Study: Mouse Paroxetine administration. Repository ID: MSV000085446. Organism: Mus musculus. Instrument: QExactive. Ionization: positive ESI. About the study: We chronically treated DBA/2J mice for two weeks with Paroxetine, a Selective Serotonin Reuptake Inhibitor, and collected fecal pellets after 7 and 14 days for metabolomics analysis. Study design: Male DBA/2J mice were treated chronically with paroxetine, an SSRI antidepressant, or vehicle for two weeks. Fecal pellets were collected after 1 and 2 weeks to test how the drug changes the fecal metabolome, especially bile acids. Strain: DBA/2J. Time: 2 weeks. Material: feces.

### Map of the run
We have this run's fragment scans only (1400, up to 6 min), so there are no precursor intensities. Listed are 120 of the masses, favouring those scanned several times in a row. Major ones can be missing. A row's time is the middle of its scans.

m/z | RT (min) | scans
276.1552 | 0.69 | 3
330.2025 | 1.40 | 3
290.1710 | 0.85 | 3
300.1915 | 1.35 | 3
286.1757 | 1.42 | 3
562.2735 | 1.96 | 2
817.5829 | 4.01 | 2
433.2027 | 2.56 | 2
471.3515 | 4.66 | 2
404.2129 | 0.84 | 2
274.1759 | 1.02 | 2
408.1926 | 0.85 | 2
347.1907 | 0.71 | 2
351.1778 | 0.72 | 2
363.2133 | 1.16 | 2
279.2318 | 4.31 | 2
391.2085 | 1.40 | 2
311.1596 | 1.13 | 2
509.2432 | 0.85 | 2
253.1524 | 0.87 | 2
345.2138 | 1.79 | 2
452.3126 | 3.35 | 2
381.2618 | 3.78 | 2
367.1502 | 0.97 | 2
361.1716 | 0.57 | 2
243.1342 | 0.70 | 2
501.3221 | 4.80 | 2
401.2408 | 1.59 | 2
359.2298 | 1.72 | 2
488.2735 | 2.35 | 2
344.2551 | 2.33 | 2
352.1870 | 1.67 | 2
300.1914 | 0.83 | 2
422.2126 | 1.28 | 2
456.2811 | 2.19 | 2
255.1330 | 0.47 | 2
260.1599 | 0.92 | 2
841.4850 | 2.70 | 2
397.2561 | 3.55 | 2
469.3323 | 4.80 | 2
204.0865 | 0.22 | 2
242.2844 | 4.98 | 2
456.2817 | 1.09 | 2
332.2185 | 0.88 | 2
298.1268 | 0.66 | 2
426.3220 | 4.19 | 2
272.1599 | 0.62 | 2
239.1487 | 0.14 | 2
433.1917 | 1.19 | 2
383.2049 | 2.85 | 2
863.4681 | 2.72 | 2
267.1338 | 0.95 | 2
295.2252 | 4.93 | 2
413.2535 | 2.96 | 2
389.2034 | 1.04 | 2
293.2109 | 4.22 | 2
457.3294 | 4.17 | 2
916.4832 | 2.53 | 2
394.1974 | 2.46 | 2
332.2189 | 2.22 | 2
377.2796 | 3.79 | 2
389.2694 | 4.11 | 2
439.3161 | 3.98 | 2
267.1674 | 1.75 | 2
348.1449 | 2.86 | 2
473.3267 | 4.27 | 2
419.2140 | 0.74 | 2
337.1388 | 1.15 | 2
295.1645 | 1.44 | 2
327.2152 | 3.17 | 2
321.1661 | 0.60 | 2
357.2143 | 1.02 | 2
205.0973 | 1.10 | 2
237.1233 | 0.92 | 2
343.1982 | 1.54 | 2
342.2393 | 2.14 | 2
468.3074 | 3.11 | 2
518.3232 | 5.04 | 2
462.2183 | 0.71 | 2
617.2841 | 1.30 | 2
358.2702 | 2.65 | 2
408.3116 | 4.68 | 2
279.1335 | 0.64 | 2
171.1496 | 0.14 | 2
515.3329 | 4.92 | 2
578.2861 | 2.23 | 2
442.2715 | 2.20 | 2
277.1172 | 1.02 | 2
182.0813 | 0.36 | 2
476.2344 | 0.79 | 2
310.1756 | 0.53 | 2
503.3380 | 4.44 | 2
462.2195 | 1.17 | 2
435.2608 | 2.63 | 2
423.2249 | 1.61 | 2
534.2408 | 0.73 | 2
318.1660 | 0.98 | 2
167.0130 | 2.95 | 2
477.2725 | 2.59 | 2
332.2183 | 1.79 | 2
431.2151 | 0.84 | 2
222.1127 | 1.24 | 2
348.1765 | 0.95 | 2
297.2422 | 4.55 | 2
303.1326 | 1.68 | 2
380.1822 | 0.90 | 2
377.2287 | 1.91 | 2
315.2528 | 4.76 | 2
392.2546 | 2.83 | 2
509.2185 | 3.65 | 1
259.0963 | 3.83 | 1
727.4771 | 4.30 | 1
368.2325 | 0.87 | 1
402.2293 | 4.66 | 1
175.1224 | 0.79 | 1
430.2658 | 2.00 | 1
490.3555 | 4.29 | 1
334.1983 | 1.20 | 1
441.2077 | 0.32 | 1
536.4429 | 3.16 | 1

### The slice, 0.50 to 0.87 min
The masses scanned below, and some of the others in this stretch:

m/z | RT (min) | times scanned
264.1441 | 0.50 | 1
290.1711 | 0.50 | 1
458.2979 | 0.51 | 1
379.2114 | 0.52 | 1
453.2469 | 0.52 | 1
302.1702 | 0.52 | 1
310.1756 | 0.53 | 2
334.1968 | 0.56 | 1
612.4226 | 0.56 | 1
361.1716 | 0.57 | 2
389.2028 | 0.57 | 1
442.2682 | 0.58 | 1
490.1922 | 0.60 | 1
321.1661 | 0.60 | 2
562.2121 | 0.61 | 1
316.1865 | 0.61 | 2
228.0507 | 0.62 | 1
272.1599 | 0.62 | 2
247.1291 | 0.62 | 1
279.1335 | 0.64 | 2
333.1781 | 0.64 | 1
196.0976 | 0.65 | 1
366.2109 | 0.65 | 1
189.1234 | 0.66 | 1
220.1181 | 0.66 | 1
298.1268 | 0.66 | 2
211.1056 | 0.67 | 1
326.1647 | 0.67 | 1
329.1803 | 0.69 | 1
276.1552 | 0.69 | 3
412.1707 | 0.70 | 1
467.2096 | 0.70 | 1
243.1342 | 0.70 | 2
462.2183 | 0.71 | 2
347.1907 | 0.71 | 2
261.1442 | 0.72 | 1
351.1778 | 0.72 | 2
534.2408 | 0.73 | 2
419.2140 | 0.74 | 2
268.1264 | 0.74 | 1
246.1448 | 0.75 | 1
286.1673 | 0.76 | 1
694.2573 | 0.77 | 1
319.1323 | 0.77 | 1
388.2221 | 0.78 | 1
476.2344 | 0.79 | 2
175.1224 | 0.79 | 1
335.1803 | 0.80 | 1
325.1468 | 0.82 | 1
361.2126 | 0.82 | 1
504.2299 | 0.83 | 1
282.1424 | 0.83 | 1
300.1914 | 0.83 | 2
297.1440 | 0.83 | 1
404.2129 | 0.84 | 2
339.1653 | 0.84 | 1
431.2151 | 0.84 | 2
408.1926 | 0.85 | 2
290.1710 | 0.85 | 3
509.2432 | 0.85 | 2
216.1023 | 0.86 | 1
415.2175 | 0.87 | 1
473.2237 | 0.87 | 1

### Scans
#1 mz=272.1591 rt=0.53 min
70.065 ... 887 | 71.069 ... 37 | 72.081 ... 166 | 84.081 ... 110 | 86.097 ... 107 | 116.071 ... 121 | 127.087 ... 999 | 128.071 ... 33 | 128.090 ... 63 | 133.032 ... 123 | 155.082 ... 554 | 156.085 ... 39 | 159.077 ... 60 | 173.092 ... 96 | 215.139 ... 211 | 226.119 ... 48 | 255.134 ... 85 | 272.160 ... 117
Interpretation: Tentatively Gly-Pro-Val, CC(C)C(NC(=O)C1CCCN1C(=O)CN)C(=O)O or a related isomer (C12H21N3O4, [M+H]+). Class: Polypeptides.
Peak formulas, by exact mass: m/z 70.065 C4H8N+; m/z 72.081 C4H10N+; m/z 84.081 C5H10N+; m/z 86.097 C5H12N+; m/z 116.071 C5H10NO2+; m/z 127.087 C6H11N2O+; m/z 155.082 C7H11N2O2+; m/z 159.077 C6H11N2O3+; m/z 173.092 C7H13N2O3+ loss of C5H9NO; m/z 215.139 C10H19N2O3+ loss of C2H3NO; m/z 226.119 C10H16N3O3+ loss of C2H6O; m/z 255.134 C12H19N2O4+ loss of NH3; m/z 272.160 C12H22N3O4+ precursor

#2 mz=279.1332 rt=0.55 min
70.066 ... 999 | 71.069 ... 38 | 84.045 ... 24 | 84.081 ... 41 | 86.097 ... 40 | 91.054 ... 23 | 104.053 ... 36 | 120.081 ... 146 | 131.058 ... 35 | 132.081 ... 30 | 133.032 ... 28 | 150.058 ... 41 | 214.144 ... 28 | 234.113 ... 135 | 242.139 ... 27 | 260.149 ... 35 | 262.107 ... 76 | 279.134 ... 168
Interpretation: Tentatively prolyltyrosine, O=C(O)C(Cc1ccc(O)cc1)NC(=O)C1CCCN1 or a related isomer (C14H18N2O4, [M+H]+). Class: Carboxylic acids and derivatives.
Peak formulas, by exact mass: m/z 70.066 C4H8N+; m/z 84.081 C5H10N+; m/z 120.081 C8H10N+; m/z 234.113 C13H16NO3+ loss of CH3NO; m/z 262.107 C14H16NO4+ loss of NH3; m/z 279.134 C14H19N2O4+ precursor

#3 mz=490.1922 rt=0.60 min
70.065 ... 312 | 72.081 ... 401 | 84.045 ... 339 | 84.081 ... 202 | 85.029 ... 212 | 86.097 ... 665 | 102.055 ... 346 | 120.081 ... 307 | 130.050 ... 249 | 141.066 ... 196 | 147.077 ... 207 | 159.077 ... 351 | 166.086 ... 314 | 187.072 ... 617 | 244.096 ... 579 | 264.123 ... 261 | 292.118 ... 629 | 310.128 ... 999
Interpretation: C21H32NO12+; most likely C21H31NO12 as [M+H]+. No structure assigned.
Structure candidates for C21H31NO12 [M+H]+, most likely first: O=C(O)C(Cc1ccccc1)NCC1(O)OCC(O)C(OC2OC(CO)C(O)C(O)C2O)C1O 0.16; O=C(O)C(Cc1ccccc1)NCC1(O)OC(CO)C(OC2OC(CO)C(O)C(O)C2O)C1O (in silico) 0.04; something else 0.80
Peak formulas, by exact mass: m/z 70.065 C4H8N+; m/z 72.081 C4H10N+; m/z 84.045 C4H6NO+; m/z 84.081 C5H10N+; m/z 85.029 C4H5O2+; m/z 86.097 C5H12N+; m/z 102.055 C4H8NO2+; m/z 120.081 C8H10N+; m/z 130.050 C5H8NO3+; m/z 166.086 C9H12NO2+; m/z 244.096 C11H16O6+•; m/z 264.123 C14H18NO4+; m/z 292.118 C15H18NO5+; m/z 310.128 C15H20NO6+

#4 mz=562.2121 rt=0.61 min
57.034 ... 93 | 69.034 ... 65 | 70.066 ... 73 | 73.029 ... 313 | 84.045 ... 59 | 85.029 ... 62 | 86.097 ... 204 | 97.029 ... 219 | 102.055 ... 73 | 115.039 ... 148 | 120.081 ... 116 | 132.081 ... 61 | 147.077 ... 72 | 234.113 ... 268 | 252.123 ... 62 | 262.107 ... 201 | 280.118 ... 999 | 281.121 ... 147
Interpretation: Best ion formula, uncertain: C24H36NO14+.
Peak formulas, by exact mass: m/z 57.034 C3H5O+; m/z 69.034 C4H5O+; m/z 70.066 C4H8N+; m/z 73.029 C3H5O2+; m/z 84.045 C4H6NO+; m/z 85.029 C4H5O2+; m/z 86.097 C5H12N+; m/z 97.029 C5H5O2+; m/z 102.055 C4H8NO2+; m/z 115.039 C5H7O3+; m/z 120.081 C8H10N+; m/z 132.081 C9H10N+; m/z 234.113 C13H16NO3+; m/z 252.123 C13H18NO4+; m/z 262.107 C14H16NO4+; m/z 280.118 C14H18NO5+

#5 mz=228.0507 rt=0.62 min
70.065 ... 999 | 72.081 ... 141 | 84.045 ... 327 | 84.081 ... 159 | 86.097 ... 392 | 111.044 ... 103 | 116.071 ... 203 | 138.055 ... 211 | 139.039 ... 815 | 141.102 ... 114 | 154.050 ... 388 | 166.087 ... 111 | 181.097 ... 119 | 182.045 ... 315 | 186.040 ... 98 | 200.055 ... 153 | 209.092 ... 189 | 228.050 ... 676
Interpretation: The ion is C9H10NO6+.

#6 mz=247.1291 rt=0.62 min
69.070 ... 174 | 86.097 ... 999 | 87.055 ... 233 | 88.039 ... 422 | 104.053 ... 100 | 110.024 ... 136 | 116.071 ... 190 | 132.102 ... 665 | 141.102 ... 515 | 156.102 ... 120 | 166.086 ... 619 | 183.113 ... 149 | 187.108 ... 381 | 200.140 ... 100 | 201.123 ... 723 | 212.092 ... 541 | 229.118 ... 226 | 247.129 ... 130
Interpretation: [M+H]+, C10H18N2O5, C(C(=O)O)C(N)C(=O)NC(CC(C)C)C(=O)O, aspartylleucine [level 2] A positional isomer or stereoisomer could give the same spectrum. (Organic acids and derivatives / Carboxylic acids and derivatives).
Peak formulas, by exact mass: m/z 69.070 C5H9+; m/z 86.097 C5H12N+; m/z 87.055 C3H7N2O+; m/z 88.039 C3H6NO2+; m/z 110.024 C5H4NO2+; m/z 116.071 C5H10NO2+; m/z 132.102 C6H14NO2+; m/z 141.102 C7H13N2O+; m/z 156.102 C8H14NO2+ loss of C2H5NO3; m/z 166.086 C9H12NO2+; m/z 183.113 C9H15N2O2+ loss of CH2O2 + H2O; m/z 187.108 C8H15N2O3+ loss of C2H4O2; m/z 201.123 C9H17N2O3+ loss of CH2O2; m/z 212.092 C10H14NO4+ loss of H2O + NH3; m/z 229.118 C10H17N2O4+ loss of H2O; m/z 247.129 C10H19N2O5+ precursor

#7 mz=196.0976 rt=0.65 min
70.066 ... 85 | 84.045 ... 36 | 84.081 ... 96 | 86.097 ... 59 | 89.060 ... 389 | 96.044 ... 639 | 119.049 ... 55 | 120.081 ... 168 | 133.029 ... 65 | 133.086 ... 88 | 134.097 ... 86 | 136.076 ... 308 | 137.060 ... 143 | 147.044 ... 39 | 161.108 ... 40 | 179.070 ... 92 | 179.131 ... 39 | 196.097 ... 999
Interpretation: The ion is C10H14NO3+.
Peak formulas, by exact mass: m/z 70.066 C4H8N+; m/z 84.045 C4H6NO+; m/z 84.081 C5H10N+; m/z 89.060 C4H9O2+; m/z 96.044 C5H6NO+; m/z 119.049 C8H7O+ loss of C2H7NO2; m/z 120.081 C8H10N+ loss of C2H4O3; m/z 133.029 C8H5O2+; m/z 134.097 C9H12N+ loss of CH2O3; m/z 136.076 C8H10NO+ loss of C2H4O2; m/z 137.060 C8H9O2+ loss of C2H5NO; m/z 147.044 C9H7O2+; m/z 179.070 C10H11O3+ loss of NH3; m/z 196.097 C10H14NO3+ precursor

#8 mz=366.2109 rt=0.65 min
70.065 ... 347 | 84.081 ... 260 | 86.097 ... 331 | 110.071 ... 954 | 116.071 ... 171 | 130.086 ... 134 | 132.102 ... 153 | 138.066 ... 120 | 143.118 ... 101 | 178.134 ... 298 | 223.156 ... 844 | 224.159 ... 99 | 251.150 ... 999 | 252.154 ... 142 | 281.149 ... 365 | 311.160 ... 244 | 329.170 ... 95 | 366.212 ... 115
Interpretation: Tentatively CC(C)CC(N)C(=O)NC(Cc1cnc[nH]1)C(=O)N1CCCC1C(=O)O or a related isomer (C17H27N5O4, [M+H]+).
Peak formulas, by exact mass: m/z 70.065 C4H8N+; m/z 84.081 C5H10N+; m/z 86.097 C5H12N+; m/z 110.071 C5H8N3+; m/z 116.071 C5H10NO2+; m/z 130.086 C6H12NO2+; m/z 132.102 C6H14NO2+; m/z 138.066 C6H8N3O+; m/z 143.118 C7H15N2O+; m/z 178.134 C10H16N3+; m/z 223.156 C11H19N4O+; m/z 251.150 C12H19N4O2+; m/z 281.149 C14H21N2O4+ loss of C3H7N3; m/z 311.160 C13H21N5O4+•; m/z 366.212 C17H28N5O4+ precursor

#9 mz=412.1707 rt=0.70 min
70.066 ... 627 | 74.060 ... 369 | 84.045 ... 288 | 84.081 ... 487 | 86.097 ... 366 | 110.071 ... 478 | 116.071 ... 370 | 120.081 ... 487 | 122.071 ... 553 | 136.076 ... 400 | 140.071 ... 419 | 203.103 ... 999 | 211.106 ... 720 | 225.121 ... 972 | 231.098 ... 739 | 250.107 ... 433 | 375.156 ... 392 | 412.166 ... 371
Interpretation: C18H26N3O8+; most likely C18H25N3O8 as [M+H]+. No structure assigned.
Structure candidates for C18H25N3O8 [M+H]+, most likely first: Thr-Glu-Tyr, CC(O)C(N)C(=O)NC(CCC(=O)O)C(=O)NC(Cc1ccc(O)cc1)C(=O)O 0.44; something else 0.56
Peak formulas, by exact mass: m/z 70.066 C4H8N+; m/z 74.060 C3H8NO+; m/z 84.045 C4H6NO+; m/z 84.081 C5H10N+; m/z 86.097 C5H12N+; m/z 110.071 C5H8N3+; m/z 116.071 C5H10NO2+; m/z 120.081 C8H10N+; m/z 122.071 C6H8N3+; m/z 136.076 C8H10NO+; m/z 140.071 C7H10NO2+; m/z 203.103 C8H15N2O4+; m/z 231.098 C9H15N2O5+; m/z 250.107 C13H16NO4+

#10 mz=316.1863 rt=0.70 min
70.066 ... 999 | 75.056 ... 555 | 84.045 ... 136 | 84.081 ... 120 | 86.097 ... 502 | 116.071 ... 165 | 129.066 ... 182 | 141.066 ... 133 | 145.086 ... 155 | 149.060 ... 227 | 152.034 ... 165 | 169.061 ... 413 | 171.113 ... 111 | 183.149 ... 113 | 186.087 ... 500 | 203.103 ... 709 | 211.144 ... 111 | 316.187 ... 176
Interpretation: C14H26N3O5+; most likely C14H25N3O5 as [M+H]+. No structure assigned.
Peak formulas, by exact mass: m/z 70.066 C4H8N+; m/z 75.056 C2H7N2O+; m/z 84.045 C4H6NO+; m/z 84.081 C5H10N+; m/z 86.097 C5H12N+; m/z 116.071 C5H10NO2+; m/z 129.066 C5H9N2O2+; m/z 141.066 C6H9N2O2+; m/z 145.086 C7H13O3+; m/z 149.060 C9H9O2+; m/z 152.034 C7H6NO3+; m/z 169.061 C7H9N2O3+; m/z 171.113 C8H15N2O2+; m/z 183.149 C10H19N2O+; m/z 186.087 C7H12N3O3+; m/z 203.103 C8H15N2O4+; m/z 211.144 C11H19N2O2+; m/z 316.187 C14H26N3O5+ precursor

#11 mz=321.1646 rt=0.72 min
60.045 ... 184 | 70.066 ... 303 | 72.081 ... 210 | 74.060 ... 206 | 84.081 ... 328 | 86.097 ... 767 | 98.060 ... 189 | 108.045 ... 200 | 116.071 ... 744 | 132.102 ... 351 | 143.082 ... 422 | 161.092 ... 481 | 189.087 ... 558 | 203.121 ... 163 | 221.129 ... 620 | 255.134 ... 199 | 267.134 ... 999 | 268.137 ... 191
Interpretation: C13H25N2O7+; most likely C13H24N2O7 as [M+H]+. No structure assigned.
Peak formulas, by exact mass: m/z 60.045 C2H6NO+; m/z 70.066 C4H8N+; m/z 72.081 C4H10N+; m/z 74.060 C3H8NO+; m/z 84.081 C5H10N+; m/z 86.097 C5H12N+; m/z 98.060 C5H8NO+; m/z 108.045 C6H6NO+; m/z 116.071 C5H10NO2+; m/z 132.102 C6H14NO2+; m/z 143.082 C6H11N2O2+; m/z 161.092 C6H13N2O3+; m/z 189.087 C7H13N2O4+; m/z 221.129 C12H17N2O2+; m/z 255.134 C12H19N2O4+; m/z 267.134 C13H19N2O4+ loss of 3 H2O

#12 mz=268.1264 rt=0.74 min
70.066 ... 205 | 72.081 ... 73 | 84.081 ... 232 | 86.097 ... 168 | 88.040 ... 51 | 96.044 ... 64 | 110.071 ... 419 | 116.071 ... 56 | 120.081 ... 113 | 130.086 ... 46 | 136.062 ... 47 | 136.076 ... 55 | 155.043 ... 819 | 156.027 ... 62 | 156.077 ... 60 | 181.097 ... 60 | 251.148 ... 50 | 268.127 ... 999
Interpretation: Tentatively Gly-Gly-Leu, CC(C)CC(NC(=O)CNC(=O)CN)C(=O)O or a related isomer (C10H19N3O4, [M+Na]+). Class: Carboxylic acids and derivatives. This ion alone may not settle the call.
Peak formulas, by exact mass: m/z 70.066 C4H8N+; m/z 72.081 C4H10N+; m/z 84.081 C5H10N+; m/z 86.097 C5H12N+; m/z 88.040 C3H6NO2+; m/z 96.044 C5H6NO+; m/z 110.071 C5H8N3+; m/z 116.071 C5H10NO2+; m/z 120.081 C8H10N+; m/z 130.086 C6H12NO2+; m/z 136.076 C8H10NO+; m/z 155.043 C4H8N2NaO3+; m/z 156.027 C4H7NNaO4+; m/z 156.077 C6H10N3O2+; m/z 181.097 C9H13N2O2+; m/z 268.127 C10H19N3NaO4+ precursor

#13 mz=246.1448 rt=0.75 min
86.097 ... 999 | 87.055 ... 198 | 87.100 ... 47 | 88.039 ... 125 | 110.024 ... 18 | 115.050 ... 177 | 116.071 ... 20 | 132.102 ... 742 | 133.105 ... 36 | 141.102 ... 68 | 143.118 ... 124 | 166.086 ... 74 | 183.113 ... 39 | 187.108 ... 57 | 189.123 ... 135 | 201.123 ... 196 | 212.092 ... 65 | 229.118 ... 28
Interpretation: Elutes with scan 12, and together they fit one molecule, C10H19N3O4, as [M+Na]+ there and [M+H]+ here. So this ion is probably C10H20N3O4+.
Structure candidates for C10H19N3O4 [M+H]+, most likely first: Asn-Leu, CC(C)CC(NC(=O)C(N)CC(N)=O)C(=O)O 0.12; Asparaginyl-Isoleucine, CCC(C)C(NC(=O)C(N)CC(N)=O)C(=O)O 0.04; something else 0.84
Peak formulas, by exact mass: m/z 86.097 C5H12N+; m/z 87.055 C3H7N2O+; m/z 88.039 C3H6NO2+; m/z 115.050 C4H7N2O2+; m/z 132.102 C6H14NO2+; m/z 141.102 C7H13N2O+; m/z 143.118 C7H15N2O+; m/z 166.086 C9H12NO2+; m/z 187.108 C8H15N2O3+ loss of C2H5NO; m/z 189.123 C8H17N2O3+ loss of C2H3NO; m/z 201.123 C9H17N2O3+ loss of CH3NO

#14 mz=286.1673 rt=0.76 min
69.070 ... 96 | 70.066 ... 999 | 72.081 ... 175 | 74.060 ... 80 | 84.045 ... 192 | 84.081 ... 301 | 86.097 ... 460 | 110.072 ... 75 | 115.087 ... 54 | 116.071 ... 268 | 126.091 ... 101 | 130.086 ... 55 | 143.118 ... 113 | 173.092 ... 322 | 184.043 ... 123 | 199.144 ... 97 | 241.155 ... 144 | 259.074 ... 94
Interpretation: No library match. Formula: undetermined. Fragments with one fitting formula: 115.087 C5H11N2O+, 86.097 C5H12N+, 84.081 C5H10N+, 84.045 C4H6NO+, 74.060 C3H8NO+, 72.081 C4H10N+, 70.066 C4H8N+, 69.070 C5H9+. Often a marker: 86.097 (leucine or isoleucine immonium), 84.081 (lysine or pipecolate immonium), 84.045 (glutamate or glutamine fragment); isomers are possible.

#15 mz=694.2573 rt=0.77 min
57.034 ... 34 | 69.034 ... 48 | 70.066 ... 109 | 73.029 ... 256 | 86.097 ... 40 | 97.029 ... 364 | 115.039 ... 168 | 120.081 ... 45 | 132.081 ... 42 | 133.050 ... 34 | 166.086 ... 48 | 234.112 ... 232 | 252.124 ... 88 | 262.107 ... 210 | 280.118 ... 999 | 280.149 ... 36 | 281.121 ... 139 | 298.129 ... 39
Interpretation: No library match. Tentative formulas, best first: C29H44NO18+, score 0.60. Under C29H44NO18+: fragment formulas: 280.118 C14H18NO5+, 262.107 C14H16NO4+, 252.124 C13H18NO4+, 234.112 C13H16NO3+, 166.086 C9H12NO2+, 115.039 C5H7O3+, 97.029 C5H5O2+, 73.029 C3H5O2+, 69.034 C4H5O+.

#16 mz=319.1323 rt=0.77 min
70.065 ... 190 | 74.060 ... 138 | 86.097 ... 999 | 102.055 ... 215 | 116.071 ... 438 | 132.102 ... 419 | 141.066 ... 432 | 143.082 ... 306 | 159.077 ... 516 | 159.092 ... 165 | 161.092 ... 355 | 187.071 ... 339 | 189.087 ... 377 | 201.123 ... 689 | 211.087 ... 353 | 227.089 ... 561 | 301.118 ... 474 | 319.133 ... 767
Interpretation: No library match. Formula: undetermined. Fragments with one fitting formula: 161.092 C6H13N2O3+, 159.092 C10H11N2+, 159.077 C6H11N2O3+, 143.082 C6H11N2O2+, 141.066 C6H9N2O2+, 116.071 C5H10NO2+, 102.055 C4H8NO2+, 86.097 C5H12N+, 74.060 C3H8NO+, 70.065 C4H8N+. Often a marker: 159.092 (tryptophan immonium), 86.097 (leucine or isoleucine immonium), 70.065 (proline immonium); isomers are possible.

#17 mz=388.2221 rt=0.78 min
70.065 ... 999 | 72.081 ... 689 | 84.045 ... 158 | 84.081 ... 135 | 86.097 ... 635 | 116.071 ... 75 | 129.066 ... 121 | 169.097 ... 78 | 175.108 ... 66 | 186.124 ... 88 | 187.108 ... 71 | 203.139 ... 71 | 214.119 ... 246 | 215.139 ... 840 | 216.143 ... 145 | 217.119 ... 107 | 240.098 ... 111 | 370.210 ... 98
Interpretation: C16H30N5O6+; most likely C16H29N5O6 as [M+H]+. No structure assigned.
Peak formulas, by exact mass: m/z 70.065 C4H8N+; m/z 72.081 C4H10N+; m/z 84.045 C4H6NO+; m/z 84.081 C5H10N+; m/z 86.097 C5H12N+; m/z 116.071 C5H10NO2+; m/z 129.066 C5H9N2O2+; m/z 169.097 C8H13N2O2+; m/z 175.108 C7H15N2O3+; m/z 186.124 C8H16N3O2+; m/z 187.108 C8H15N2O3+; m/z 203.139 C9H19N2O3+; m/z 214.119 C9H16N3O3+; m/z 215.139 C10H19N2O3+; m/z 217.119 C9H17N2O4+; m/z 240.098 C10H14N3O4+; m/z 370.210 C16H28N5O5+ loss of H2O

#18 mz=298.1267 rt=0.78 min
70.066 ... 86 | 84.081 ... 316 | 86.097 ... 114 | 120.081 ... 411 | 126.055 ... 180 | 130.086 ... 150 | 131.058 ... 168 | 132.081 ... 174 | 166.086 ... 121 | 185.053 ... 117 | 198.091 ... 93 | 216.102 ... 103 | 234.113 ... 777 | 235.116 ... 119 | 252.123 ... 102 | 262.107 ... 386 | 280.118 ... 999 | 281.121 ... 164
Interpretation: C14H20NO6+; most likely C14H19NO6 as [M+H]+. No structure assigned. Class: Carboxylic acids and derivatives.
Structure candidates for C14H19NO6 [M+H]+, most likely first: O=C(O)C(Cc1ccccc1)NCC1(O)OCC(O)C1O 0.24; O=C(O)C(Cc1ccccc1)NCC(=O)C(O)C(O)CO 0.19; something else 0.57
Peak formulas, by exact mass: m/z 70.066 C4H8N+; m/z 84.081 C5H10N+; m/z 86.097 C5H12N+; m/z 120.081 C8H10N+; m/z 126.055 C6H8NO2+; m/z 130.086 C6H12NO2+; m/z 132.081 C9H10N+; m/z 166.086 C9H12NO2+; m/z 198.091 C13H12NO+; m/z 216.102 C13H14NO2+; m/z 234.113 C13H16NO3+ loss of CH2O2 + H2O; m/z 252.123 C13H18NO4+ loss of CH2O2; m/z 262.107 C14H16NO4+ loss of 2 H2O; m/z 280.118 C14H18NO5+ loss of H2O

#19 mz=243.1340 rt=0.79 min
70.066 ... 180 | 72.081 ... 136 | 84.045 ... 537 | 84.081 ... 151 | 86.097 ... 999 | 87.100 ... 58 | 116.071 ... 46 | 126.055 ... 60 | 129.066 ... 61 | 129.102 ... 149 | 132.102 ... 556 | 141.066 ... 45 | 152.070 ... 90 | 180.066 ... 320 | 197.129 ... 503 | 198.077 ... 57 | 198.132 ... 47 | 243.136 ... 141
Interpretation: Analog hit: Pyroglutamylvaline | CC(C)C(NC(=O)C1CCC(=O)N1)C(=O)O | [M+H]+ | delta +14.0157 | +CH2. So [M+H]+ of C11H18N2O4. Treat the relationship as a lead only.
Peak formulas, by exact mass: m/z 70.066 C4H8N+; m/z 72.081 C4H10N+; m/z 84.045 C4H6NO+; m/z 84.081 C5H10N+; m/z 86.097 C5H12N+; m/z 116.071 C5H10NO2+; m/z 129.066 C5H9N2O2+; m/z 132.102 C6H14NO2+; m/z 197.129 C10H17N2O2+ loss of CH2O2; m/z 243.136 C11H19N2O4+ precursor

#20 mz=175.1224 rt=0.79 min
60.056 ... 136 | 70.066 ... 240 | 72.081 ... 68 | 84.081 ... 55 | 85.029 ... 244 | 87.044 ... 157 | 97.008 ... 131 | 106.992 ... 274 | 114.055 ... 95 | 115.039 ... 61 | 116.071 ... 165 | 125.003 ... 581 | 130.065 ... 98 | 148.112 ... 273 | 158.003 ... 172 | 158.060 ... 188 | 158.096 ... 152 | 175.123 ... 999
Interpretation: The ion is C11H15N2+. Possibly formed in the source. Some main peaks are unassigned, so the spectrum may be mixed.

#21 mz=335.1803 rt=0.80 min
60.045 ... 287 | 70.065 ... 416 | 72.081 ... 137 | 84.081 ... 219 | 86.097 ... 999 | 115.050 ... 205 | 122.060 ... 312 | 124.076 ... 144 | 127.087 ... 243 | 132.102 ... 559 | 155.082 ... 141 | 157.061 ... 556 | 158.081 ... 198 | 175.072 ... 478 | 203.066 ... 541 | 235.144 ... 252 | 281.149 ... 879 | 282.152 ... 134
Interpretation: Best ion formula, uncertain: C14H27N2O7+. A better scan would help confirm this.
Peak formulas, by exact mass: m/z 60.045 C2H6NO+; m/z 70.065 C4H8N+; m/z 72.081 C4H10N+; m/z 84.081 C5H10N+; m/z 86.097 C5H12N+; m/z 115.050 C4H7N2O2+; m/z 122.060 C7H8NO+; m/z 124.076 C7H10NO+; m/z 127.087 C6H11N2O+; m/z 132.102 C6H14NO2+; m/z 155.082 C7H11N2O2+; m/z 157.061 C6H9N2O3+; m/z 158.081 C7H12NO3+; m/z 175.072 C6H11N2O4+; m/z 203.066 C7H11N2O5+; m/z 235.144 C13H19N2O2+; m/z 281.149 C14H21N2O4+ loss of 3 H2O

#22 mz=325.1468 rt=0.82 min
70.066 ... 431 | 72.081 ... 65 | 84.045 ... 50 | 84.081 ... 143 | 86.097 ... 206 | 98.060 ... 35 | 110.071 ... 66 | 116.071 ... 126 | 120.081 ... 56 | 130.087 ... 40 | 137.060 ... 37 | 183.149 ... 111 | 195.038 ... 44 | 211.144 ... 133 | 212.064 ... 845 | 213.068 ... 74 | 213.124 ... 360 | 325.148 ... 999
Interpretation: Best ion formula, uncertain: C12H22N4NaO5+.
Peak formulas, by exact mass: m/z 70.066 C4H8N+; m/z 72.081 C4H10N+; m/z 84.045 C4H6NO+; m/z 84.081 C5H10N+; m/z 86.097 C5H12N+; m/z 98.060 C5H8NO+; m/z 110.071 C5H8N3+; m/z 116.071 C5H10NO2+; m/z 120.081 C8H10N+; m/z 130.087 C6H12NO2+; m/z 137.060 C8H9O2+; m/z 183.149 C10H19N2O+; m/z 195.038 C6H8N2NaO4+; m/z 211.144 C11H19N2O2+; m/z 212.064 C6H11N3NaO4+; m/z 213.124 C10H17N2O3+; m/z 325.148 C12H22N4NaO5+ precursor

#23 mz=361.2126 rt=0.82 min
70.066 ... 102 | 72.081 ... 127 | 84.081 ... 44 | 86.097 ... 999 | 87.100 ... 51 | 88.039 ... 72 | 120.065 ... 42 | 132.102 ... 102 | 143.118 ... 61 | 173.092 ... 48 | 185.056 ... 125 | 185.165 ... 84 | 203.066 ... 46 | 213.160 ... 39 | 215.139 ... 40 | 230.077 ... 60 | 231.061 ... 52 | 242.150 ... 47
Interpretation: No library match. Tentative formulas, best first: C20H29N2O4+, score 0.31. Fragments with one fitting formula: 88.039 C3H6NO2+, 86.097 C5H12N+, 72.081 C4H10N+, 70.066 C4H8N+.

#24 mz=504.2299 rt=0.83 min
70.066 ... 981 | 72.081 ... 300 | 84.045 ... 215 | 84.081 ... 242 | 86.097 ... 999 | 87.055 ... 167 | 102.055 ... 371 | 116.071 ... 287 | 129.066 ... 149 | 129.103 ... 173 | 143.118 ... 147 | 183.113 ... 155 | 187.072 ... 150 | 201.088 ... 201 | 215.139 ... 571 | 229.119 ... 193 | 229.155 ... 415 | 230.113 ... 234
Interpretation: Best ion formula, uncertain: C20H34N5O10+. A better scan would help confirm this.
Peak formulas, by exact mass: m/z 70.066 C4H8N+; m/z 72.081 C4H10N+; m/z 84.045 C4H6NO+; m/z 84.081 C5H10N+; m/z 86.097 C5H12N+; m/z 87.055 C3H7N2O+; m/z 102.055 C4H8NO2+; m/z 116.071 C5H10NO2+; m/z 129.066 C5H9N2O2+; m/z 129.103 C6H13N2O+; m/z 143.118 C7H15N2O+; m/z 183.113 C9H15N2O2+; m/z 187.072 C7H11N2O4+; m/z 201.088 C8H13N2O4+; m/z 215.139 C10H19N2O3+; m/z 229.119 C10H17N2O4+; m/z 229.155 C11H21N2O3+; m/z 230.113 C9H16N3O4+

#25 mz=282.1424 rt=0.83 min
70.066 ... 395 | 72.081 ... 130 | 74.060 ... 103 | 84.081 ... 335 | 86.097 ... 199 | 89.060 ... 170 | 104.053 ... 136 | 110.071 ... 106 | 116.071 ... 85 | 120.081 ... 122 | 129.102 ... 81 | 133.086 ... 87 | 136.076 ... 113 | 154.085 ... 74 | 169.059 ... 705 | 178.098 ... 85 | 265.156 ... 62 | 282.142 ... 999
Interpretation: C11H21N3NaO4+; most likely C11H21N3O4 as [M+Na]+. No structure assigned.
Peak formulas, by exact mass: m/z 70.066 C4H8N+; m/z 72.081 C4H10N+; m/z 74.060 C3H8NO+; m/z 84.081 C5H10N+; m/z 86.097 C5H12N+; m/z 89.060 C4H9O2+; m/z 110.071 C5H8N3+; m/z 116.071 C5H10NO2+; m/z 120.081 C8H10N+; m/z 129.102 C6H13N2O+; m/z 133.086 C6H13O3+; m/z 136.076 C8H10NO+; m/z 154.085 C6H13NNaO2+; m/z 169.059 C5H10N2NaO3+; m/z 178.098 C9H12N3O+; m/z 282.142 C11H21N3NaO4+ precursor

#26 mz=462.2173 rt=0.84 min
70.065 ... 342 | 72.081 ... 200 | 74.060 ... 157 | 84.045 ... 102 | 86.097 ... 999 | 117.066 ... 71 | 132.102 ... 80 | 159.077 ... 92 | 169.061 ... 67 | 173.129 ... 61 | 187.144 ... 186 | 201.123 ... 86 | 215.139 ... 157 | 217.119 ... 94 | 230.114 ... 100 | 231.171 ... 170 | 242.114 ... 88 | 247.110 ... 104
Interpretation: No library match. Formula: undetermined. Fragments with one fitting formula: 169.061 C7H9N2O3+, 159.077 C6H11N2O3+, 117.066 C4H9N2O2+, 86.097 C5H12N+, 84.045 C4H6NO+, 74.060 C3H8NO+, 72.081 C4H10N+, 70.065 C4H8N+. Often a marker: 86.097 (leucine or isoleucine immonium), 70.065 (proline immonium); isomers are possible.

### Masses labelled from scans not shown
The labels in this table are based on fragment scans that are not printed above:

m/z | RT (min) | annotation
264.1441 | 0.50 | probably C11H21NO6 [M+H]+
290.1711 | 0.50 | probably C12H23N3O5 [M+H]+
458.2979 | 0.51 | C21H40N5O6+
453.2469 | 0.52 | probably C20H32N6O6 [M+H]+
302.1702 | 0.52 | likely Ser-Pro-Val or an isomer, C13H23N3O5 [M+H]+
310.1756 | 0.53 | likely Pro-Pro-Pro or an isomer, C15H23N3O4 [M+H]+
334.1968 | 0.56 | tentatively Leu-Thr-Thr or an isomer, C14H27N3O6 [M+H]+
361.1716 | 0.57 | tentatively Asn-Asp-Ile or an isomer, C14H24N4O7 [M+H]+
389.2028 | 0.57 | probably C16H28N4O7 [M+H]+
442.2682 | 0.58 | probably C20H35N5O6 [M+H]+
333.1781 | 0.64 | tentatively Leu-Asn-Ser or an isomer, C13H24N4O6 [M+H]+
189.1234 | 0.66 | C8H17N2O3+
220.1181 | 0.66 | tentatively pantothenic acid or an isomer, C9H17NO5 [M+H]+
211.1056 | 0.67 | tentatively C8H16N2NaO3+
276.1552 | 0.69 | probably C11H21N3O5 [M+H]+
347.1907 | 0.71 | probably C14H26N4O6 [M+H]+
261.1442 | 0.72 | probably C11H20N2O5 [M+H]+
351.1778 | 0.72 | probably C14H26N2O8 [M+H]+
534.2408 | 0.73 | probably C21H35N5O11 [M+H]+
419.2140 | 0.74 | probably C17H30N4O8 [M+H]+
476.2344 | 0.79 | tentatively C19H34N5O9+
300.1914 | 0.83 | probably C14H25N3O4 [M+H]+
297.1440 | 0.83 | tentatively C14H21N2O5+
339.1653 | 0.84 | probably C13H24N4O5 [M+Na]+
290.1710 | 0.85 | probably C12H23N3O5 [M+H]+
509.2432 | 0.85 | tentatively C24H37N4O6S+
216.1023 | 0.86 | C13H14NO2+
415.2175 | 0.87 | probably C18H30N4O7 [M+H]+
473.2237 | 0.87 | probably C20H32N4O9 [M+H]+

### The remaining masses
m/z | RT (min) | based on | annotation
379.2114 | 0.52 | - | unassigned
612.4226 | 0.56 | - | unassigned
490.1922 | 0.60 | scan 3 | probably C21H31NO12 [M+H]+
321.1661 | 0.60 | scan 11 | probably C13H24N2O7 [M+H]+
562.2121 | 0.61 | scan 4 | tentatively C24H36NO14+
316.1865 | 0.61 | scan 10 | probably C14H25N3O5 [M+H]+
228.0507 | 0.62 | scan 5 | probably C9H10NO6+
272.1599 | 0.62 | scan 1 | tentatively Gly-Pro-Val or an isomer, C12H21N3O4 [M+H]+
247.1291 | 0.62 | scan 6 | putatively aspartylleucine or an isomer, C10H18N2O5 [M+H]+
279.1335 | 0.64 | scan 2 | tentatively prolyltyrosine or an isomer, C14H18N2O4 [M+H]+
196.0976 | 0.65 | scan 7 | C10H14NO3+
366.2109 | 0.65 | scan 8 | tentatively CC(C)CC(N)C(=O)NC(Cc1cnc[nH]1)C(=O)N1CCCC1C(=O)O or an isomer, C17H27N5O4 [M+H]+
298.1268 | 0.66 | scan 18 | probably C14H19NO6 [M+H]+
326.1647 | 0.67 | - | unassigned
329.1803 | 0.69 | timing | probably [M+H-H2O]+ of the molecule that gives 347.1907 (C14H26N4O6)
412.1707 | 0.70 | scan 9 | probably C18H25N3O8 [M+H]+
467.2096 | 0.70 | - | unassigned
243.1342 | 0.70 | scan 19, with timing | probably [M+H-H2O]+ of the molecule that gives 261.1442 (C11H20N2O5)
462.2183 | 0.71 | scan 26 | unassigned
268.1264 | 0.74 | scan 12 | tentatively Gly-Gly-Leu or an isomer, C10H19N3O4 [M+Na]+
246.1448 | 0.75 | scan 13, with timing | probably [M+H]+ of the molecule that gives 268.1264 (tentatively Gly-Gly-Leu or an isomer)
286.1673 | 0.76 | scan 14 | unassigned
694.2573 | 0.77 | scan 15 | unassigned
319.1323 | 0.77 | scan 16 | unassigned
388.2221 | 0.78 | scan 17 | probably C16H29N5O6 [M+H]+
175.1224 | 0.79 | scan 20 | probably C11H15N2+ (the spectrum may be mixed)
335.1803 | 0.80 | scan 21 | tentatively C14H27N2O7+
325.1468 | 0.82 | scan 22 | tentatively C12H22N4NaO5+
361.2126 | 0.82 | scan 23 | unassigned
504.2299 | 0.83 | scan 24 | tentatively C20H34N5O10+
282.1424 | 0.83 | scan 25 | probably C11H21N3O4 [M+Na]+
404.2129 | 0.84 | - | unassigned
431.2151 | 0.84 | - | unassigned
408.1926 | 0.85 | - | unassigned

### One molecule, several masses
- At 0.71 min, 2 masses probably come from one molecule, C14H26N4O6: 347.1907 [M+H]+ and 329.1803 [M+H-H2O]+.
- At 0.72 min, 2 masses probably come from one molecule, C11H20N2O5: 261.1442 [M+H]+ and 243.1342 [M+H-H2O]+.
- At 0.74 min, 2 masses probably come from one molecule, tentatively Gly-Gly-Leu or an isomer (C10H19N3O4): 268.1264 [M+Na]+ and 246.1448 [M+H]+.